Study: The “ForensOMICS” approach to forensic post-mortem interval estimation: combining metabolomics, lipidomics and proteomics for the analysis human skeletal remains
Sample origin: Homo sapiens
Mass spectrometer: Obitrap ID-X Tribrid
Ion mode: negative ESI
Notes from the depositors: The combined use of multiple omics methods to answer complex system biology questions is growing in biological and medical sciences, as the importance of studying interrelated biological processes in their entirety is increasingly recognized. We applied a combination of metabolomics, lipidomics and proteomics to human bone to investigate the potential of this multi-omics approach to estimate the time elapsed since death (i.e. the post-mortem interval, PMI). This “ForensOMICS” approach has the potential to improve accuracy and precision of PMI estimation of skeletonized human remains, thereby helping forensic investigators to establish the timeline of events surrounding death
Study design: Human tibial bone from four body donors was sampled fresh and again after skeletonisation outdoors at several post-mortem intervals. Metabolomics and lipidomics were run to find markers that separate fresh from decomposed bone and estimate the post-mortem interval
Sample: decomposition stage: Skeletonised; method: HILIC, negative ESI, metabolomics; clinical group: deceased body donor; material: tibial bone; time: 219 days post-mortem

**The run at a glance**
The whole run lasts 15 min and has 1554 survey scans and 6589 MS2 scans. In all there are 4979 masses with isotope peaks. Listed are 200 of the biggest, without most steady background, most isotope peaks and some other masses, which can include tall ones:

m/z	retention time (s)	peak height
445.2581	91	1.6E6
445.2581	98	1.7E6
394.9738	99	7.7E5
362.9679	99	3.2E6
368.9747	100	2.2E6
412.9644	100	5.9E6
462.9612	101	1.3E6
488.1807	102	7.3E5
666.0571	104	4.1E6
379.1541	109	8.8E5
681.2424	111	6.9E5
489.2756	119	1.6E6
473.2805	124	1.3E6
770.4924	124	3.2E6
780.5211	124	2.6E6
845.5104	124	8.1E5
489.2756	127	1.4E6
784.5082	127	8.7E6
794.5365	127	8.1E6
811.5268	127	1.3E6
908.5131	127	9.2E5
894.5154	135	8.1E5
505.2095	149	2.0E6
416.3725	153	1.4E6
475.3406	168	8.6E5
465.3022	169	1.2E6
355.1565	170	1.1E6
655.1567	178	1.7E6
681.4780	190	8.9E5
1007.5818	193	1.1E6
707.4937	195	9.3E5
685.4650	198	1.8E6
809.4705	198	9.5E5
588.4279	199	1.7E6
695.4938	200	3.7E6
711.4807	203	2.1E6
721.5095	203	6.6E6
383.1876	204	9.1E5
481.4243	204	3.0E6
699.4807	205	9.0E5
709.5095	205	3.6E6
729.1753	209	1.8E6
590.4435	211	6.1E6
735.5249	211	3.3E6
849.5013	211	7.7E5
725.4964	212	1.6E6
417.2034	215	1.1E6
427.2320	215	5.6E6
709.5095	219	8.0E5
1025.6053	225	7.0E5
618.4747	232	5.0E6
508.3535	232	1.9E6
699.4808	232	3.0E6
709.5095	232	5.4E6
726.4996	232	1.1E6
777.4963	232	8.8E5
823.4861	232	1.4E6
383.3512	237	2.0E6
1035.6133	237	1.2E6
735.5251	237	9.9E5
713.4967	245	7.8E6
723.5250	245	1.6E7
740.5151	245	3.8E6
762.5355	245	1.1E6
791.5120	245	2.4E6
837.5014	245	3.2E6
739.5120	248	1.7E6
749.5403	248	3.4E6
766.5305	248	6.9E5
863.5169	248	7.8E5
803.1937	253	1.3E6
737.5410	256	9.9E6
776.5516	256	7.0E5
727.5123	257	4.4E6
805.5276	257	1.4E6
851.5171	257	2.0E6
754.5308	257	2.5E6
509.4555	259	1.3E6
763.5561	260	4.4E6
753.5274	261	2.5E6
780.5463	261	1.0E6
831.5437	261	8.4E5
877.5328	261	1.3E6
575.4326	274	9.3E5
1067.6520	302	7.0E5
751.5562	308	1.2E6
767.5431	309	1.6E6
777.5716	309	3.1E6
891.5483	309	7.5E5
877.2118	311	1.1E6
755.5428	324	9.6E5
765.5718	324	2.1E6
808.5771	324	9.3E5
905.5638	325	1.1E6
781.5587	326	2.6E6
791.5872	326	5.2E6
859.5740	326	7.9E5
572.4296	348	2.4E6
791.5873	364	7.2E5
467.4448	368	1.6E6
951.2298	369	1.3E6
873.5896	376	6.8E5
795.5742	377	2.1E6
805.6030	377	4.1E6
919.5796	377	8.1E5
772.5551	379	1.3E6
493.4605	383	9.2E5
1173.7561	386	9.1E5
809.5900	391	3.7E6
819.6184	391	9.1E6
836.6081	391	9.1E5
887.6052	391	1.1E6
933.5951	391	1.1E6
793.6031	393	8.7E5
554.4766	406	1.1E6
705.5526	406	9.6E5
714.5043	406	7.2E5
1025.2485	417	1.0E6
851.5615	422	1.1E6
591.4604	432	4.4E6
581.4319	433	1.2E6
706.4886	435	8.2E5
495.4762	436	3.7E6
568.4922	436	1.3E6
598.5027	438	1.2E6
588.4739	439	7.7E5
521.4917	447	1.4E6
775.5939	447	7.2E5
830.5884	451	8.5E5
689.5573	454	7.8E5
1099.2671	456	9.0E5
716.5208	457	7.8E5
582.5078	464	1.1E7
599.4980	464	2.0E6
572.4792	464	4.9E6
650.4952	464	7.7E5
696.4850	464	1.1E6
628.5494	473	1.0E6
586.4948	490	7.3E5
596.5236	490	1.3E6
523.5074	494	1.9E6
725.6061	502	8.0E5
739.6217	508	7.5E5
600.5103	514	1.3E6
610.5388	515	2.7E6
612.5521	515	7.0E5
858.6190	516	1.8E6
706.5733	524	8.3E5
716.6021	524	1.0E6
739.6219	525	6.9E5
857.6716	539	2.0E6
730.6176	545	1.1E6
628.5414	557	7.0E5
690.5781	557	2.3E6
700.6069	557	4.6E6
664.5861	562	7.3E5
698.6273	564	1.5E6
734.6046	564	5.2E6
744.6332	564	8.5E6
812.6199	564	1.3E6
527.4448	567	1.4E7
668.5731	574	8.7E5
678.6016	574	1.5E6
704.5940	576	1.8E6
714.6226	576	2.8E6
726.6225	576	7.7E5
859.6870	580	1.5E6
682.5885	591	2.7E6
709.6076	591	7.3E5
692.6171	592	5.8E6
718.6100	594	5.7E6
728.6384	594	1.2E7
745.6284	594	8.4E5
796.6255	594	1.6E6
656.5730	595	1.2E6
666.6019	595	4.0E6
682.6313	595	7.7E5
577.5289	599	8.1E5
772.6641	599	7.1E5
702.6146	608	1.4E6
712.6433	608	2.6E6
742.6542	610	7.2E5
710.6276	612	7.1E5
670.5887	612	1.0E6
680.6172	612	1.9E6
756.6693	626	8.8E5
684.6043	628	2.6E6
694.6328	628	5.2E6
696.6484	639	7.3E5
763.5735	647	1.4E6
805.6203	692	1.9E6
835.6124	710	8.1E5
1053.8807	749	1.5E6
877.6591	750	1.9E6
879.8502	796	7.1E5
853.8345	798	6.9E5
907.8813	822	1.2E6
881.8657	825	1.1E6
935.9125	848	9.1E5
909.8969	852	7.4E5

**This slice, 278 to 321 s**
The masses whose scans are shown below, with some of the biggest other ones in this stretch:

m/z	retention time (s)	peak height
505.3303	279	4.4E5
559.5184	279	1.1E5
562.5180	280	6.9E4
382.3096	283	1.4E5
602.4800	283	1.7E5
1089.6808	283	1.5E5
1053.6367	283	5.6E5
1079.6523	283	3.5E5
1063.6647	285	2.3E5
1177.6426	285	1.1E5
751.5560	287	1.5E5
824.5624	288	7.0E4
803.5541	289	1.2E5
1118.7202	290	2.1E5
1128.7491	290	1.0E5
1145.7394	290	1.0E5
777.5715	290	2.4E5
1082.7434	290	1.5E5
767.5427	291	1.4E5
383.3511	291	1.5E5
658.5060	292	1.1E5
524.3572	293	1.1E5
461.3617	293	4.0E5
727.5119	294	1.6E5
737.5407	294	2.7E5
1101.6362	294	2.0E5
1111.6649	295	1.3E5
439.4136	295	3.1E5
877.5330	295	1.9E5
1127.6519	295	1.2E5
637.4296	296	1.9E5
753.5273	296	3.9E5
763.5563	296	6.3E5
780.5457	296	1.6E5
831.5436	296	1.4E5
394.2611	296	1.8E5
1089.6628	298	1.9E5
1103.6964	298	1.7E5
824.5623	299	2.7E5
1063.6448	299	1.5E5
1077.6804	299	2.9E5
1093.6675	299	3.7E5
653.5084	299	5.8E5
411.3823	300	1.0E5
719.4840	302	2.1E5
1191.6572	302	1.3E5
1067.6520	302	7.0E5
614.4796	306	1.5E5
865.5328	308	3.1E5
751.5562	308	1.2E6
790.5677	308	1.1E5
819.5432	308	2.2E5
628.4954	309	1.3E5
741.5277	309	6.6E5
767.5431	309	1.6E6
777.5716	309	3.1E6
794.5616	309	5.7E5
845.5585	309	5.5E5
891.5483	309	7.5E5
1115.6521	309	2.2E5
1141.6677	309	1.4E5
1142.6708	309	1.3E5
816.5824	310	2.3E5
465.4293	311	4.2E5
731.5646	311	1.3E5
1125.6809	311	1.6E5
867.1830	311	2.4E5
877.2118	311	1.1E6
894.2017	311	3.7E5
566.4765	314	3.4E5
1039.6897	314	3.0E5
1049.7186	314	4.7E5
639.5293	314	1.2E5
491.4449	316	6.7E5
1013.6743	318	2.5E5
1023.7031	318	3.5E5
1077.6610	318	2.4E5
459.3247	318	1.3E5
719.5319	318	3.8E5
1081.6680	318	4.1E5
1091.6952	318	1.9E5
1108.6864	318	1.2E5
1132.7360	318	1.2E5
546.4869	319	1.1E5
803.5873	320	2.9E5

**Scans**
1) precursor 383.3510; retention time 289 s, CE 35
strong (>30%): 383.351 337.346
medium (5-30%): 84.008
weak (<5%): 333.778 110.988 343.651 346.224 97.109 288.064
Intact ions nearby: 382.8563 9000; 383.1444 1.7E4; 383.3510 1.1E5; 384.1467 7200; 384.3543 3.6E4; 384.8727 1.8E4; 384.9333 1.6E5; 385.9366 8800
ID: Tentative composition C24H47O3-.
Annotated peaks:
m/z 383.351 C24H47O3- (precursor)
m/z 337.346 C23H45O-

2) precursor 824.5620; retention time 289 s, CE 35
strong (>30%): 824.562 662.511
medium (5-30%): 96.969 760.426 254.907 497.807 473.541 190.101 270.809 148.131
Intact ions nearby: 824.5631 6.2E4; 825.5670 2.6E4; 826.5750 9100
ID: Tentative composition C42H83NO12P-. A better scan would help confirm this.

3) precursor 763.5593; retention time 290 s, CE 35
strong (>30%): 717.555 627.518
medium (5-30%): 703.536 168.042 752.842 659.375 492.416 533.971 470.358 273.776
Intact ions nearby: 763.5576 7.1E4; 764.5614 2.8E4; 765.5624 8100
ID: Tentative composition C40H80N2O9P-. A better scan would help confirm this.
Annotated peaks:
m/z 717.555 C39H78N2O7P-
m/z 703.536 C38H76N2O7P-
m/z 492.416 C27H59NO4P-
m/z 470.358 C23H53NO6P-
m/z 168.042 C4H11NO4P-

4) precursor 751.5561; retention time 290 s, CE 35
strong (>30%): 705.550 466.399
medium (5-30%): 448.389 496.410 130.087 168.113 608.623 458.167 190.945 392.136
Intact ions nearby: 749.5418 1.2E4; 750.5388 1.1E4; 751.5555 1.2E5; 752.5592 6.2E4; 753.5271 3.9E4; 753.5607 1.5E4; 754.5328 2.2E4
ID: Tentative composition C41H75N4O8-.
Annotated peaks:
m/z 705.550 C40H73N4O6-
m/z 448.389 C27H50N3O2-
m/z 168.113 C8H14N3O-
m/z 130.087 C6H12NO2-

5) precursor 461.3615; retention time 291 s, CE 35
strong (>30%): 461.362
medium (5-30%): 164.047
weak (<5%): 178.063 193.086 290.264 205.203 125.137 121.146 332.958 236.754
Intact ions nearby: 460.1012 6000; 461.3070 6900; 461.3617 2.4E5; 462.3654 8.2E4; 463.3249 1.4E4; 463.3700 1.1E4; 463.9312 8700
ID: Tentative composition C29H49O4-. A better scan would help confirm this.
Annotated peaks:
m/z 461.362 C29H49O4- (precursor)
m/z 193.086 C11H13O3-

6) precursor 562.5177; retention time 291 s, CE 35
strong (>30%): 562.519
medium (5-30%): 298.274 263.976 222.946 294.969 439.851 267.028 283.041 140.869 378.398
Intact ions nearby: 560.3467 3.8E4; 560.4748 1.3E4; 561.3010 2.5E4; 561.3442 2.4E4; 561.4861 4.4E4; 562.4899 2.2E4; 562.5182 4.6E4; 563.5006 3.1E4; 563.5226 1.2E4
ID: Tentative composition C36H68NO3-. A better scan would help confirm this.

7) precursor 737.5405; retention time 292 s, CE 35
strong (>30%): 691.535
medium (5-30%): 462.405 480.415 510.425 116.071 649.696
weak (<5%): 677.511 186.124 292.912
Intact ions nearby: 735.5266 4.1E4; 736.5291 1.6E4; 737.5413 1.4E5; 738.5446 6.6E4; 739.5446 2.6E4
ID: Tentative composition C40H73N4O8-.
Annotated peaks:
m/z 691.535 C39H71N4O6-
m/z 677.511 C39H69N2O7-
m/z 462.405 C28H52N3O2-
m/z 186.124 C8H16N3O2-
m/z 116.071 C5H10NO2-

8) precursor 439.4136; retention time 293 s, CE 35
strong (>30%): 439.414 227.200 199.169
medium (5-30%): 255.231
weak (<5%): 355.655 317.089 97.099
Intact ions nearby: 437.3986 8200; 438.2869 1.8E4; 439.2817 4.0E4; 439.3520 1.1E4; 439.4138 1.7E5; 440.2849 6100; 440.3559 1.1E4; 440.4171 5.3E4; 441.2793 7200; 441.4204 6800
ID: Tentative composition C28H55O3-.
Annotated peaks:
m/z 439.414 C28H55O3- (precursor)
m/z 255.231 C16H31O2-
m/z 227.200 C14H27O2-
m/z 199.169 C12H23O2-

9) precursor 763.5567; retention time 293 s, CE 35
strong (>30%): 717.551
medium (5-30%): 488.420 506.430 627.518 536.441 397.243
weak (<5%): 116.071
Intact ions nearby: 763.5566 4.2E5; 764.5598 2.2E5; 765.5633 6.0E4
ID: Tentative composition C40H80N2O9P-. A better scan would help confirm this.
Annotated peaks:
m/z 717.551 C39H78N2O7P-
m/z 536.441 C29H63NO5P-
m/z 506.430 C28H61NO4P-
m/z 488.420 C28H59NO3P-
m/z 116.071 C5H10NO2-

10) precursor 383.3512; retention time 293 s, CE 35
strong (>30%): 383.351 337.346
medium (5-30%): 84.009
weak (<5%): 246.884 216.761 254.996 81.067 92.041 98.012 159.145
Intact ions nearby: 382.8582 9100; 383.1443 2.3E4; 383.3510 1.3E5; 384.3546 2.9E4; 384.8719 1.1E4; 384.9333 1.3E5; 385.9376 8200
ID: Ion formula C24H47O3-; adduct and structure open. Likely class: Fatty Acyls. A better scan would help confirm this.
Annotated peaks:
m/z 383.351 C24H47O3- (precursor)
m/z 337.346 C23H45O-

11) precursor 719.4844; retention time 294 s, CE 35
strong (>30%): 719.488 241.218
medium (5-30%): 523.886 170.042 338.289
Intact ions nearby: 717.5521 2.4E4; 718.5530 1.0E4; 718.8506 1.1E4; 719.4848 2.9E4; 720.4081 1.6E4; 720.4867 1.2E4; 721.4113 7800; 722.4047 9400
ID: Tentative composition C38H72O10P-.
Annotated peaks:
m/z 719.488 C38H72O10P- (precursor)
m/z 241.218 C15H29O2-

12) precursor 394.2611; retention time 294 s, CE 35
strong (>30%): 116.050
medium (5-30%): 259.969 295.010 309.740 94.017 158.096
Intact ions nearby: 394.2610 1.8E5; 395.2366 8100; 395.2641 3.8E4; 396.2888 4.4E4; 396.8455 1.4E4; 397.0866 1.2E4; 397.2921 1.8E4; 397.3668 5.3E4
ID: No annotation.

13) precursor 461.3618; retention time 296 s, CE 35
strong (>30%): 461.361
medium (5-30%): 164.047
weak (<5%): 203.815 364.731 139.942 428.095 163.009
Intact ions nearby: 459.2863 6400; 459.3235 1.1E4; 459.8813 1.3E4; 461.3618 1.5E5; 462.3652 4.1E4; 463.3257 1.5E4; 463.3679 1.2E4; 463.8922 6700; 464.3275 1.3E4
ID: Tentative composition C29H49O4-. A better scan would help confirm this.

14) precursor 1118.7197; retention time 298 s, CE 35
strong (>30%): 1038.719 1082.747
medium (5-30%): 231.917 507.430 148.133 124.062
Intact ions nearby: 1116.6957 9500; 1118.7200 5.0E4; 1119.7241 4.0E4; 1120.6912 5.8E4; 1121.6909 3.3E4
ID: Neutral losses: HCl to 1082.747.

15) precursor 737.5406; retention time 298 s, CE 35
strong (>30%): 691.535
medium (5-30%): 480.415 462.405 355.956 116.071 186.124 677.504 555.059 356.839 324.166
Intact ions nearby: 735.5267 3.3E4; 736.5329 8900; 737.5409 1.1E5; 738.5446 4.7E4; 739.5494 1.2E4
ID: Tentative composition C40H73N4O8-.
Annotated peaks:
m/z 691.535 C39H71N4O6-
m/z 677.504 C39H69N2O7-
m/z 462.405 C28H52N3O2-
m/z 324.166 C13H26NO8-
m/z 186.124 C8H16N3O2-
m/z 116.071 C5H10NO2-

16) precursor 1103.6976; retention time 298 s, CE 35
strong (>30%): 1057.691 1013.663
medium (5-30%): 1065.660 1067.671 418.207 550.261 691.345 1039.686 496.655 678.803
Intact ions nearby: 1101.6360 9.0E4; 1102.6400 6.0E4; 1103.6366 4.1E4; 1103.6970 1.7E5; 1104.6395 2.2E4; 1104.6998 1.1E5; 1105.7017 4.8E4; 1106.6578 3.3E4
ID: Neutral losses: 2 H2O to 1067.671, CH2O2 to 1057.691.

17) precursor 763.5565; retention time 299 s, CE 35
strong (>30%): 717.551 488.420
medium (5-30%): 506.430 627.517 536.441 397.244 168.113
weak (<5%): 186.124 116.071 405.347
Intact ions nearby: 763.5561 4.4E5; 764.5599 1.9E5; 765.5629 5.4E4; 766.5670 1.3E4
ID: Ion formula C40H80N2O9P-; adduct and structure open. A better scan would help confirm this.
Annotated peaks:
m/z 717.551 C39H78N2O7P-
m/z 536.441 C29H63NO5P-
m/z 506.430 C28H61NO4P-
m/z 488.420 C28H59NO3P-
m/z 116.071 C5H10NO2-

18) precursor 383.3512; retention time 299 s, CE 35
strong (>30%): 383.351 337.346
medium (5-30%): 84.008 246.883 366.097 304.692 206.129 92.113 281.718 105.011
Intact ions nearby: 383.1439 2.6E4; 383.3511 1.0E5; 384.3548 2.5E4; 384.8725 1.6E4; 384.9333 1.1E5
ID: Tentative composition C24H47O3-. A better scan would help confirm this.

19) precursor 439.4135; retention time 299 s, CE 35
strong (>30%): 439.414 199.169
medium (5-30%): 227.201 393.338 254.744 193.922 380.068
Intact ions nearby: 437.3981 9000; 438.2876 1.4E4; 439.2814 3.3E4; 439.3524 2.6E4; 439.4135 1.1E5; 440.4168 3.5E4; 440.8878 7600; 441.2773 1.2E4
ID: Tentative formulas, best first: C28H55O3-, score 0.47.

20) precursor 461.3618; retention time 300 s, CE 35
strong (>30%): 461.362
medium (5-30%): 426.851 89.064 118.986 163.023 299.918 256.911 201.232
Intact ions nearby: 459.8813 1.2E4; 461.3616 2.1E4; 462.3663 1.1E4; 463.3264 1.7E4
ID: Ion formula C29H49O4-; adduct and structure open. A better scan would help confirm this. Some main peaks are unassigned, so the spectrum may be mixed.

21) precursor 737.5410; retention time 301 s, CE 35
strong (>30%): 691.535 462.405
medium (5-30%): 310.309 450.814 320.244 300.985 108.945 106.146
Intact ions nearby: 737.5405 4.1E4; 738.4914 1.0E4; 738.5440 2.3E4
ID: Tentative composition C38H78N2O9P-.
Annotated peaks:
m/z 691.535 C37H76N2O7P-
m/z 462.405 C26H57NO3P-
m/z 320.244 C16H34NO5-
m/z 310.309 C20H40NO-

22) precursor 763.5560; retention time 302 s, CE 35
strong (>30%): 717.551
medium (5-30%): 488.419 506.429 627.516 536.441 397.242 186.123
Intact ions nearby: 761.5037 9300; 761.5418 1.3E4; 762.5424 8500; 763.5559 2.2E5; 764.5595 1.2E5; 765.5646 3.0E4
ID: Tentative composition C40H80N2O9P-. A better scan would help confirm this.
Annotated peaks:
m/z 717.551 C39H78N2O7P-
m/z 536.441 C29H63NO5P-
m/z 506.429 C28H61NO4P-
m/z 488.419 C28H59NO3P-

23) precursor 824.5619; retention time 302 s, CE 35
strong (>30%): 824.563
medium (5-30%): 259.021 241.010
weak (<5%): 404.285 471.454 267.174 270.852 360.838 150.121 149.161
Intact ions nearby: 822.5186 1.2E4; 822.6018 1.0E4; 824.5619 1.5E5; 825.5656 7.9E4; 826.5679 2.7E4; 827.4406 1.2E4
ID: Probably PI-Cer 36:0;O3, C42H84NO12P, as [M-H]-.
Annotated peaks:
m/z 824.563 C42H83NO12P- (precursor)
m/z 471.454 C33H59O-
m/z 259.021 C6H12O9P-
m/z 241.010 C6H10O8P-

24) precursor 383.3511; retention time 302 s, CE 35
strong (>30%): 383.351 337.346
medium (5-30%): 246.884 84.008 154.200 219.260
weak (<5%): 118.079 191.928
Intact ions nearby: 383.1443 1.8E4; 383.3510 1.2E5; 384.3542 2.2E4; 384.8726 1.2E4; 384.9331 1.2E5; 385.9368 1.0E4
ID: Tentative composition C24H47O3-. A better scan would help confirm this.
Annotated peaks:
m/z 383.351 C24H47O3- (precursor)
m/z 337.346 C23H45O-

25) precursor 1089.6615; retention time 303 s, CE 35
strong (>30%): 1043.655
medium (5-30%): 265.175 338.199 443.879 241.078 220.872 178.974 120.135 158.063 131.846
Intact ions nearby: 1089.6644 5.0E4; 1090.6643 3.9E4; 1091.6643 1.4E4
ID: Neutral losses: CH2O2 to 1043.655.

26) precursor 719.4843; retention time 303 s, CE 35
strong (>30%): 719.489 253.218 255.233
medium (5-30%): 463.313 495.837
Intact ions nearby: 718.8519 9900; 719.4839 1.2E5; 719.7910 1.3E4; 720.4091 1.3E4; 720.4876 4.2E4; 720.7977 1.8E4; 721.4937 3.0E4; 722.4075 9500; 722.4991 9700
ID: Tentative composition C38H72O10P-.
Annotated peaks:
m/z 719.489 C38H72O10P- (precursor)
m/z 463.313 C24H48O6P-
m/z 255.233 C16H31O2-
m/z 253.218 C16H29O2-

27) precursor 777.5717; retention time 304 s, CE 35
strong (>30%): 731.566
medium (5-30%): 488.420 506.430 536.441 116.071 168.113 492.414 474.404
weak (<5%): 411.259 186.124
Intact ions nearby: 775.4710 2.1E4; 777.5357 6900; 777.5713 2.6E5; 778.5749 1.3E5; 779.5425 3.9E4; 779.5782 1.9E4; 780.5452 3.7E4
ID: Neutral losses: CH2O2 to 731.566.

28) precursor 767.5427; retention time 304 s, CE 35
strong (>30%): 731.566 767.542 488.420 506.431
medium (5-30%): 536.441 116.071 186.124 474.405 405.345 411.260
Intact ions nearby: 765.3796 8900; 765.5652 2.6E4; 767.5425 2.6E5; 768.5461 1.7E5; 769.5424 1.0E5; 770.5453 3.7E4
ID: Neutral losses: HCl to 731.566.

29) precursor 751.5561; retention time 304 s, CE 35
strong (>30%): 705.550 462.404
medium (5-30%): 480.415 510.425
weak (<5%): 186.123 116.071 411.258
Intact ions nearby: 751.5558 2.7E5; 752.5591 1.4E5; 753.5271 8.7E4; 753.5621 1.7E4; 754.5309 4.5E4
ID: Tentative composition C41H75N4O8-.
Annotated peaks:
m/z 705.550 C40H73N4O6-
m/z 462.404 C28H52N3O2-
m/z 411.258 C20H35N4O5-
m/z 186.123 C8H16N3O2-
m/z 116.071 C5H10NO2-

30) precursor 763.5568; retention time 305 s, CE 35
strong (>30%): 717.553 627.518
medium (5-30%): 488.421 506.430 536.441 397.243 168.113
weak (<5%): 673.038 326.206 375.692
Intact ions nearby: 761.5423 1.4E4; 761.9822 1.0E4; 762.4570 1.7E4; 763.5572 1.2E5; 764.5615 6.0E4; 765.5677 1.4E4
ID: Tentative composition C40H80N2O9P-. A better scan would help confirm this.
Annotated peaks:
m/z 717.553 C39H78N2O7P-
m/z 536.441 C29H63NO5P-
m/z 506.430 C28H61NO4P-
m/z 488.421 C28H59NO3P-
m/z 326.206 C14H33NO5P-

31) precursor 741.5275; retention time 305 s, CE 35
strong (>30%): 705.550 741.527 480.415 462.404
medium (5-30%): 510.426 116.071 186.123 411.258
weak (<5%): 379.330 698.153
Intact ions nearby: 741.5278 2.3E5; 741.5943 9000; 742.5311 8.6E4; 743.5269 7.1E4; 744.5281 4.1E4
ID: Elutes with scan 29, and together they fit one molecule, C40H74N4O6, as [M+HCOO]- there and [M+Cl]- here. From this scan alone: Neutral losses: HCl to 705.550.

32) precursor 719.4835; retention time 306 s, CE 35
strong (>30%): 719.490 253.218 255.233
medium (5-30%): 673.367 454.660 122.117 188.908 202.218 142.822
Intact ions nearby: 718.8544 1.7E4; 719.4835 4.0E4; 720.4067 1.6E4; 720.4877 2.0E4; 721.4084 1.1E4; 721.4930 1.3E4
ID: Tentative composition C38H72O10P-.

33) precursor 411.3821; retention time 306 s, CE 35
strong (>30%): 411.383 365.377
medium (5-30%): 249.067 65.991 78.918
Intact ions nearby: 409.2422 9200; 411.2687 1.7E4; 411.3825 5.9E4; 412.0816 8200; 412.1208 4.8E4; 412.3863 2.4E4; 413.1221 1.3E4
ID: Tentative composition C26H51O3-. Likely class: Fatty Acyls.
Annotated peaks:
m/z 411.383 C26H51O3- (precursor)
m/z 365.377 C25H49O-

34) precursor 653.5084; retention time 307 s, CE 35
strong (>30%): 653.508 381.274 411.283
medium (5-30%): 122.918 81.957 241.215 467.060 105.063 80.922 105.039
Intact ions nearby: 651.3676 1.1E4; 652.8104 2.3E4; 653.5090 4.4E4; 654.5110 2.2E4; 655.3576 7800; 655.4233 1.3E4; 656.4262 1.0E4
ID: Tentative composition C37H69N2O7-.

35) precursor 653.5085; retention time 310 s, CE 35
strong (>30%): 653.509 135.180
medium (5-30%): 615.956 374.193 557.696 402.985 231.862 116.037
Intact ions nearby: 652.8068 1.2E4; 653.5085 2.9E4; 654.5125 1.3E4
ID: Ion formula C37H69N2O7-; adduct and structure open. A better scan would help confirm this. Some main peaks are unassigned, so the spectrum may be mixed.

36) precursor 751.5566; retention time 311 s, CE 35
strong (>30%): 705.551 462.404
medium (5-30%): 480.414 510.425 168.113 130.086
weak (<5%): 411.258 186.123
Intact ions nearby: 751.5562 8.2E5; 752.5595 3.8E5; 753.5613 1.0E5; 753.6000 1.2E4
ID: Tentative composition C41H75N4O8-.
Annotated peaks:
m/z 705.551 C40H73N4O6-
m/z 480.414 C28H54N3O3-
m/z 462.404 C28H52N3O2-
m/z 411.258 C20H35N4O5-
m/z 186.123 C8H16N3O2-
m/z 168.113 C8H14N3O-
m/z 130.086 C6H12NO2-

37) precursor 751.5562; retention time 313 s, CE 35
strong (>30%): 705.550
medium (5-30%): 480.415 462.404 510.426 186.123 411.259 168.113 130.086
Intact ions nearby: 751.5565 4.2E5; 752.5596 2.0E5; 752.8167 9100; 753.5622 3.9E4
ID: Tentative composition C41H75N4O8-.
Annotated peaks:
m/z 705.550 C40H73N4O6-
m/z 462.404 C28H52N3O2-
m/z 411.259 C20H35N4O5-
m/z 186.123 C8H16N3O2-
m/z 168.113 C8H14N3O-
m/z 130.086 C6H12NO2-

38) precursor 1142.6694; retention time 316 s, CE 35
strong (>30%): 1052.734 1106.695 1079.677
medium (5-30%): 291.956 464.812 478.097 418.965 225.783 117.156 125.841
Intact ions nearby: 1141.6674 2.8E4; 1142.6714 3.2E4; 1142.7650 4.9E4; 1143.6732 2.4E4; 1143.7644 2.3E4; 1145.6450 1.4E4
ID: Neutral losses: HCl to 1106.695. The spectrum may be mixed.

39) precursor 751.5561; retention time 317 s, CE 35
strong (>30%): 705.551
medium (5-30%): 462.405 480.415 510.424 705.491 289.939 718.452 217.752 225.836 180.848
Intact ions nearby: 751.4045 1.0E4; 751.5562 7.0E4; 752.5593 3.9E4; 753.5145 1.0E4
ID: Tentative composition C41H75N4O8-.
Annotated peaks:
m/z 705.551 C40H73N4O6-
m/z 510.424 C29H56N3O4-
m/z 462.405 C28H52N3O2-

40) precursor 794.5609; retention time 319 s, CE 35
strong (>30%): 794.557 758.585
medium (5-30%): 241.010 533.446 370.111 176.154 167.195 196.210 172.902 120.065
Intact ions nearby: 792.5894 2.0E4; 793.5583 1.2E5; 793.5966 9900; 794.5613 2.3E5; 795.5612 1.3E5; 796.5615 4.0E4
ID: Neutral losses: HCl to 758.585.

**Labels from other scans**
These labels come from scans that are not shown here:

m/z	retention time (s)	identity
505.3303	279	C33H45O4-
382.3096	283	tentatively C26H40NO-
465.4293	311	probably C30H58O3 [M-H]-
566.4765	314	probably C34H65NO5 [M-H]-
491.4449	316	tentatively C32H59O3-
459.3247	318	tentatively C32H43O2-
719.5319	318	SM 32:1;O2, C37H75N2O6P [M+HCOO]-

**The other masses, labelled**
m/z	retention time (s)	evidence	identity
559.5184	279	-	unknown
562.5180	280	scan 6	tentatively C36H68NO3-
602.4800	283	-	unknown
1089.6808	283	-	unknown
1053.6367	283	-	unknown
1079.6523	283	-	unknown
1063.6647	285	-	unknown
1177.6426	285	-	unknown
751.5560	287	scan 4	tentatively C41H75N4O8-
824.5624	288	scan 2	tentatively C42H83NO12P-
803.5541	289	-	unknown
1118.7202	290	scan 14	unknown
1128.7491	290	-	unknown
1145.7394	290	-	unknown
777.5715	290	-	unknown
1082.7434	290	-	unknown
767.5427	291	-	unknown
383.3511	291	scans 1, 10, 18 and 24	tentatively C24H47O3-
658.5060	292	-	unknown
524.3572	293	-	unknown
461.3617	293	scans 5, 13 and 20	tentatively C29H49O4-
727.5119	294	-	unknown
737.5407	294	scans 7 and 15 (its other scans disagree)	tentatively C40H73N4O8-
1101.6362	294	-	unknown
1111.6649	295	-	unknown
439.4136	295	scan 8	tentatively C28H55O3-
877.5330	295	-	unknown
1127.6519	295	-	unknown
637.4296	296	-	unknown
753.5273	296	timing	probably [M+Cl]- of the molecule that gives 763.5563 (tentatively C39H79N2O7P)
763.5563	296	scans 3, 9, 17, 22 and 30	tentatively C40H80N2O9P-, which with 753.5273, 780.5457 and 831.5436 fits [M+HCOO]- of C39H79N2O7P
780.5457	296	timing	probably [M+NO3]- of the molecule that gives 763.5563 (tentatively C39H79N2O7P)
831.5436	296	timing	probably [M+HCOO+HCOONa]- of the molecule that gives 763.5563 (tentatively C39H79N2O7P)
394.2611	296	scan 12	unknown
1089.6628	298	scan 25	unknown
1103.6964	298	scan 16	unknown
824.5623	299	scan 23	likely PI-Cer 36:0;O3, C42H84NO12P [M-H]-
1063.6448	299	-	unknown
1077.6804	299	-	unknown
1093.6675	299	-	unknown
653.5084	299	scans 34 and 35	tentatively C37H69N2O7-
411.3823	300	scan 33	tentatively C26H51O3-
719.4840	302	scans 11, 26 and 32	tentatively C38H72O10P-
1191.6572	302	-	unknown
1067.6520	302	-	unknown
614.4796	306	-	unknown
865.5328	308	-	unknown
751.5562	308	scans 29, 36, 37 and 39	tentatively C41H75N4O8-, which with 741.5277 and 819.5432 fits [M+HCOO]- of C40H74N4O6
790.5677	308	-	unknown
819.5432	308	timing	probably [M+HCOO+HCOONa]- of the molecule that gives 751.5562 (tentatively C40H74N4O6)
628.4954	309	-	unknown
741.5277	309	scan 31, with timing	probably [M+Cl]- of the molecule that gives 751.5562 (tentatively C40H74N4O6)
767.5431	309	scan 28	unknown
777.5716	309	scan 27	unknown
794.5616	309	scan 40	unknown
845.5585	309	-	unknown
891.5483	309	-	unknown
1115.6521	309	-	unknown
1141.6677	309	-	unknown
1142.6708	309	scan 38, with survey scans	probably an isotope peak of 1141.6677
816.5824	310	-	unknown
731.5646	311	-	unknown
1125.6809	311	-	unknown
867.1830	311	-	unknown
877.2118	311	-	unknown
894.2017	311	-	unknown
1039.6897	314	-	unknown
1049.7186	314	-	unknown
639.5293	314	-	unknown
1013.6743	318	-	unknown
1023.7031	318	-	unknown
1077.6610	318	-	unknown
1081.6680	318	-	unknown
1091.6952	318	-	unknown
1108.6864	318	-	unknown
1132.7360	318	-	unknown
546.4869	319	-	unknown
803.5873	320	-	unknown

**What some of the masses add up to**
- At 296 s, 4 masses probably come from one molecule, C39H79N2O7P: 763.5563 [M+HCOO]-, 753.5273 [M+Cl]-, 780.5457 [M+NO3]- and 831.5436 [M+HCOO+HCOONa]-.
- At 308 s, 3 masses probably come from one molecule, C40H74N4O6: 751.5562 [M+HCOO]-, 741.5277 [M+Cl]- and 819.5432 [M+HCOO+HCOONa]-.